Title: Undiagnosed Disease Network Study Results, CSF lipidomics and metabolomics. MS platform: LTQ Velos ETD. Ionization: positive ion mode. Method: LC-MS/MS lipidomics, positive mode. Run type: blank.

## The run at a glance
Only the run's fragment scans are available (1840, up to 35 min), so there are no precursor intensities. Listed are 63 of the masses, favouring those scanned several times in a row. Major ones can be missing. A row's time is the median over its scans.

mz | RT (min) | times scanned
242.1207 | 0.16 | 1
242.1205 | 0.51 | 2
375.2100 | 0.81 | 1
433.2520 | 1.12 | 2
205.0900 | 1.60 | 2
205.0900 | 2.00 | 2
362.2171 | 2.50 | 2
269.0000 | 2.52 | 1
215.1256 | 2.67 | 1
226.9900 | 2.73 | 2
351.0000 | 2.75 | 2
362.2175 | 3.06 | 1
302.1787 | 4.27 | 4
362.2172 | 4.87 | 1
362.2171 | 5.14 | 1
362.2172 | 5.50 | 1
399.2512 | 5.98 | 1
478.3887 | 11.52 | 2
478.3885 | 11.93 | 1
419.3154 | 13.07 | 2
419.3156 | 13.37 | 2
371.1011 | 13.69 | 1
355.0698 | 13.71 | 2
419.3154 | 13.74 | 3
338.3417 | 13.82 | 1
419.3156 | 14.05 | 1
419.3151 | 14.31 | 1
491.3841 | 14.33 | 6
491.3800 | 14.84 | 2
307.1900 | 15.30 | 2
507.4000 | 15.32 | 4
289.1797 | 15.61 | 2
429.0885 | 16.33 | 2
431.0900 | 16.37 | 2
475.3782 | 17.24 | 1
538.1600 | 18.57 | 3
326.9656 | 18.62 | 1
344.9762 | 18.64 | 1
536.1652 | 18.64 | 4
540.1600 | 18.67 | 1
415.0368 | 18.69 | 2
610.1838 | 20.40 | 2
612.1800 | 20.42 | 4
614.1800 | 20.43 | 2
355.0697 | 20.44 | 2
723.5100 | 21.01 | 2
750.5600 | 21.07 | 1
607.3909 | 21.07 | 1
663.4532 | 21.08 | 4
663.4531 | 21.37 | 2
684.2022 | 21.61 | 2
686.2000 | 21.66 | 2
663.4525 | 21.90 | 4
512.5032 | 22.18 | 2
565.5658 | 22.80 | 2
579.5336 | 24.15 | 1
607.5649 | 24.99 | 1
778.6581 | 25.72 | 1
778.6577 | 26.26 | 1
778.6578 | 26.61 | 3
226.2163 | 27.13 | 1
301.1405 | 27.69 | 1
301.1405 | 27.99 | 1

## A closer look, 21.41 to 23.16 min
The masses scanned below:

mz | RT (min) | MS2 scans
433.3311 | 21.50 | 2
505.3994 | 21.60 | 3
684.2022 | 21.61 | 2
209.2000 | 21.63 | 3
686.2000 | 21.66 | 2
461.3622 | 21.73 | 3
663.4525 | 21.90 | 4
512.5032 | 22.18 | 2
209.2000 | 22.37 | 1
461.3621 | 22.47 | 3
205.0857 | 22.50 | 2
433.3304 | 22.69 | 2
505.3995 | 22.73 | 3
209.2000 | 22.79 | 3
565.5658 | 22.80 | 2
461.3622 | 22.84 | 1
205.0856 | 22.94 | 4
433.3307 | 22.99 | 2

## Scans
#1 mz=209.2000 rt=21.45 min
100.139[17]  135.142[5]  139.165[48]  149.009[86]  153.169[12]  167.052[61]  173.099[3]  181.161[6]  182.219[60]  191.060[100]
Tentative composition C13H25N2+. A better scan would help confirm this. Much of the strong signal is not assigned to this ion.

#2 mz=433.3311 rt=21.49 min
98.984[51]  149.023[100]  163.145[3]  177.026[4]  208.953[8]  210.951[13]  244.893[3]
Tentative composition C27H45O4+. (p = 0.58).
Annotated peaks:
149.023 C8H5O3+
Candidates for C27H44O4 [M+H]+, with the chance of each:
2-O-decyl 1-O-nonyl benzene-1,2-dicarboxylate, CCCCCCCCCCOC(=O)c1ccccc1C(=O)OCCCCCCCCC 0.16
something else 0.84

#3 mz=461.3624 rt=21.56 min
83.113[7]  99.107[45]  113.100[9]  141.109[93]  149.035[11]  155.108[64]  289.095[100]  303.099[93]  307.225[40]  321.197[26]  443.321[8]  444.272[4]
Tentative composition C29H49O4+. A better scan would help confirm this. Much of the strong signal is not assigned to this ion.

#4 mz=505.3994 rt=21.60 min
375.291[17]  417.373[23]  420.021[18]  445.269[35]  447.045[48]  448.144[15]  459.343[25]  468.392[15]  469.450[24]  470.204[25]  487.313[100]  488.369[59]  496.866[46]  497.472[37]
Tentative composition C30H53N2O4+. A better scan would help confirm this.

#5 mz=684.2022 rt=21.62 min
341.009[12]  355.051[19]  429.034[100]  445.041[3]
Likely siloxane background ion. A better scan would help confirm this. (p = 0.93)

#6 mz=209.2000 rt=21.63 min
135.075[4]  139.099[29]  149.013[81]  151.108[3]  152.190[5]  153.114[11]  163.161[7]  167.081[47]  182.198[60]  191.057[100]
Tentative composition C13H25N2+. A better scan would help confirm this. Much of the strong signal is not assigned to this ion.

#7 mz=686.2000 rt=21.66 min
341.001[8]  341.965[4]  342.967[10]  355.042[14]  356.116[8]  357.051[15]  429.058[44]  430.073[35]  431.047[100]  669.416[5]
Likely siloxane background ion. A better scan would help confirm this. (p = 0.93)

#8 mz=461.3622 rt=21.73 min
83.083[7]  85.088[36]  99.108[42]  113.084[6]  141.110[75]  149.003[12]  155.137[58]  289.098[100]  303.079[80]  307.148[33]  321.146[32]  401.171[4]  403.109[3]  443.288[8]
Tentative composition C29H49O4+. A better scan would help confirm this. Much of the strong signal is not assigned to this ion.

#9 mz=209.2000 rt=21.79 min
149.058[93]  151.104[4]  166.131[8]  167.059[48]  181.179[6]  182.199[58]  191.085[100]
Tentative composition C13H25N2+. A better scan would help confirm this. Much of the strong signal is not assigned to this ion.

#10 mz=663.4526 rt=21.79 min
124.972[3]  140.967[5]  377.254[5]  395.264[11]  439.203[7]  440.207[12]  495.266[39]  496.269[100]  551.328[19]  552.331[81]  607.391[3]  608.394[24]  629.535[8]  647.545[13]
[M+H]+ of C42H63O4P; best candidate, uncertain: Tris(2,4-di-tert-butylphenyl)phosphate, CC(C)(C)c1ccc(OP(=O)(Oc2ccc(C(C)(C)C)cc2C(C)(C)C)Oc2ccc(C(C)(C)C)cc2C(C)(C)C)c(C(C)(C)C)c1.

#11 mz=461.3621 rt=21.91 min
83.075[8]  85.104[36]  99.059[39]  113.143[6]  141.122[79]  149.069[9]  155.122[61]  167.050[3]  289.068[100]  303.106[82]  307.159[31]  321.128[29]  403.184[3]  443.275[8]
The ion is C29H49O4+. A better scan would help confirm this. Much of the strong signal is not assigned to this ion.

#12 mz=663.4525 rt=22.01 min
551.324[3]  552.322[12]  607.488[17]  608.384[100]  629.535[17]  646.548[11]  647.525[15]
The ion is C42H64O4P+. A better scan would help confirm this. Much of the strong signal is not assigned to this ion.

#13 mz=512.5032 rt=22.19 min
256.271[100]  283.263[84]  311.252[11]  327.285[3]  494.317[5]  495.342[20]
The ion is C32H66NO3+. A better scan would help confirm this.

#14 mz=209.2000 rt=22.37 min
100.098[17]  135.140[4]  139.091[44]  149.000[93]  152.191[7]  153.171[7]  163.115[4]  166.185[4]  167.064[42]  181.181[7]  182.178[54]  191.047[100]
Tentative composition C13H25N2+. A better scan would help confirm this. Much of the strong signal is not assigned to this ion.

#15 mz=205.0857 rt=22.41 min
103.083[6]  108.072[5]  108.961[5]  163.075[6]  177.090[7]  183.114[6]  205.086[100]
Tentative composition C12H13O3+.

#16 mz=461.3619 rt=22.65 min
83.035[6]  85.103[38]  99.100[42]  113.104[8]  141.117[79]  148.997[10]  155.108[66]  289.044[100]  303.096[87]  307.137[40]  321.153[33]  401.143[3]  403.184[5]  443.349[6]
Tentative composition C29H49O4+. A better scan would help confirm this. Much of the strong signal is not assigned to this ion.

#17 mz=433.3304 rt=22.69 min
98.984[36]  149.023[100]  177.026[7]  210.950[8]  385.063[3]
Tentative composition C27H45O4+. (p = 0.58).
Annotated peaks:
149.023 C8H5O3+
Candidates for C27H44O4 [M+H]+, with the chance of each:
2-O-decyl 1-O-nonyl benzene-1,2-dicarboxylate, CCCCCCCCCCOC(=O)c1ccccc1C(=O)OCCCCCCCCC 0.16
something else 0.84

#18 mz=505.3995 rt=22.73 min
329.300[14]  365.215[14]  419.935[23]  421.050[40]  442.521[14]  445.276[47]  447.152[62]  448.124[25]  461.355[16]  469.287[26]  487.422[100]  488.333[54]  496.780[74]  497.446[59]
Tentative composition C30H53N2O4+. A better scan would help confirm this. Much of the strong signal is not assigned to this ion.

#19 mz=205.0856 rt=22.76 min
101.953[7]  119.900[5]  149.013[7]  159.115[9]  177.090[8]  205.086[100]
The ion is C12H13O3+. A better scan would help confirm this.

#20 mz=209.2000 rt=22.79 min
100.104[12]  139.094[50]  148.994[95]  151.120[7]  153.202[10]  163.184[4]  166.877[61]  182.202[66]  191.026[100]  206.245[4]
Tentative composition C13H25N2+. A better scan would help confirm this. Much of the strong signal is not assigned to this ion.

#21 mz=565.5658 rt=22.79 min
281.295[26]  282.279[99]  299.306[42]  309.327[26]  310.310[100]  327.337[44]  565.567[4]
[M+H]+ of C36H72N2O2; probably N-[2-(hexadecanoylamino)ethyl]octadecanamide, CCCCCCCCCCCCCCCCCC(=O)NCCNC(=O)CCCCCCCCCCCCCCC or a near isomer. (p = 0.73).
Annotated peaks:
281.295 C18H37N2+
282.279 C18H36NO+
299.306 C18H39N2O+
309.327 C20H41N2+
310.310 C20H40NO+
327.337 C20H43N2O+
565.567 C36H73N2O2+ (precursor)

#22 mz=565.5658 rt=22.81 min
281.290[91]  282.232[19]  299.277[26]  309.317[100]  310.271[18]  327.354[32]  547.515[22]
The ion is C36H73N2O2+. A better scan would help confirm this. Much of the strong signal is not assigned to this ion.

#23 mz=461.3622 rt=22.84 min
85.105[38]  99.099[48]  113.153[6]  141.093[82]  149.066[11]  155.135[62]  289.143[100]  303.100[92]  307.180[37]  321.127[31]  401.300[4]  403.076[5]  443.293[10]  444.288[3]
The ion is C29H49O4+. A better scan would help confirm this. Much of the strong signal is not assigned to this ion.

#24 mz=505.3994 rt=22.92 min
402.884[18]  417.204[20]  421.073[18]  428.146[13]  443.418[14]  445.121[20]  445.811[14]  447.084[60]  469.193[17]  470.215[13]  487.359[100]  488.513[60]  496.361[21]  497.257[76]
Tentative composition C30H53N2O4+. A better scan would help confirm this. Much of the strong signal is not assigned to this ion.

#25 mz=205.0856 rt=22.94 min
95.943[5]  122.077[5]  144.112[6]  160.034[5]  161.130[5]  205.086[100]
Tentative composition C12H13O3+. A better scan would help confirm this.

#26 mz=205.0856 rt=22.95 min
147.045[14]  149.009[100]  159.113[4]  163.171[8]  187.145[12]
The ion is C12H13O3+. A better scan would help confirm this. Much of the strong signal is not assigned to this ion.

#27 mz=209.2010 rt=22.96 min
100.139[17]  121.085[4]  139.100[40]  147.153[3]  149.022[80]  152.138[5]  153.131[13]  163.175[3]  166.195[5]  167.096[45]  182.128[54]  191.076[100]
The ion is C13H25N2+. A better scan would help confirm this. Much of the strong signal is not assigned to this ion.

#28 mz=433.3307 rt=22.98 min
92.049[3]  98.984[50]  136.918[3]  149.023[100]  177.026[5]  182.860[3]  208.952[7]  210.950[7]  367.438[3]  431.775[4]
Tentative composition C27H45O4+. (p = 0.58).
Annotated peaks:
149.023 C8H5O3+
Candidates for C27H44O4 [M+H]+, with the chance of each:
2-O-decyl 1-O-nonyl benzene-1,2-dicarboxylate, CCCCCCCCCCOC(=O)c1ccccc1C(=O)OCCCCCCCCC 0.16
something else 0.84

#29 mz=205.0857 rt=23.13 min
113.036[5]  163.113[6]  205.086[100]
Tentative composition C12H13O3+. A better scan would help confirm this.

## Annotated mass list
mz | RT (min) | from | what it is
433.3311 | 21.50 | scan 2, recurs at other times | tentatively C27H45O4+ (perhaps background, or a peak's tail)
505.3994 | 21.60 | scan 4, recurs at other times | tentatively C30H53N2O4+ (perhaps background, or a peak's tail)
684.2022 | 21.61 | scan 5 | probably a siloxane background ion
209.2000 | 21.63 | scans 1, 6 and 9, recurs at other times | tentatively C13H25N2+ (the spectrum may be mixed) (perhaps background, or a peak's tail)
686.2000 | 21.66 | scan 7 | probably a siloxane background ion
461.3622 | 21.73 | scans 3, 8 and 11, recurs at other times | tentatively C29H49O4+ (the spectrum may be mixed) (perhaps background, or a peak's tail)
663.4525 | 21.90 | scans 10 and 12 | tentatively Tris(2,4-di-tert-butylphenyl)phosphate, C42H63O4P [M+H]+, usually a lab contaminant
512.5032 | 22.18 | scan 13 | probably C32H66NO3+
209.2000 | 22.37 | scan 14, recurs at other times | tentatively C13H25N2+ (the spectrum may be mixed) (perhaps background, or a peak's tail)
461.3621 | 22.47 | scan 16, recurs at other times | tentatively C29H49O4+ (the spectrum may be mixed) (perhaps background, or a peak's tail)
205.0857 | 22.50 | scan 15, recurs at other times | tentatively C12H13O3+ (perhaps background, or a peak's tail)
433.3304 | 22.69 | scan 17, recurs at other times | tentatively C27H45O4+ (perhaps background, or a peak's tail)
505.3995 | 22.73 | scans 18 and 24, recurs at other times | tentatively C30H53N2O4+ (the spectrum may be mixed) (perhaps background, or a peak's tail)
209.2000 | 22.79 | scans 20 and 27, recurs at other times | tentatively C13H25N2+ (the spectrum may be mixed) (perhaps background, or a peak's tail)
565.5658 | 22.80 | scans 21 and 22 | likely N-[2-(hexadecanoylamino)ethyl]octadecanamide or an isomer, C36H72N2O2 [M+H]+, usually a lab contaminant
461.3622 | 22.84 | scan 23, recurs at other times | probably C29H49O4+ (the spectrum may be mixed) (perhaps background, or a peak's tail)
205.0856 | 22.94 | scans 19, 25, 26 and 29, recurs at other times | probably C12H13O3+ (perhaps background, or a peak's tail)
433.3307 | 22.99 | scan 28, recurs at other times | tentatively C27H45O4+ (perhaps background, or a peak's tail)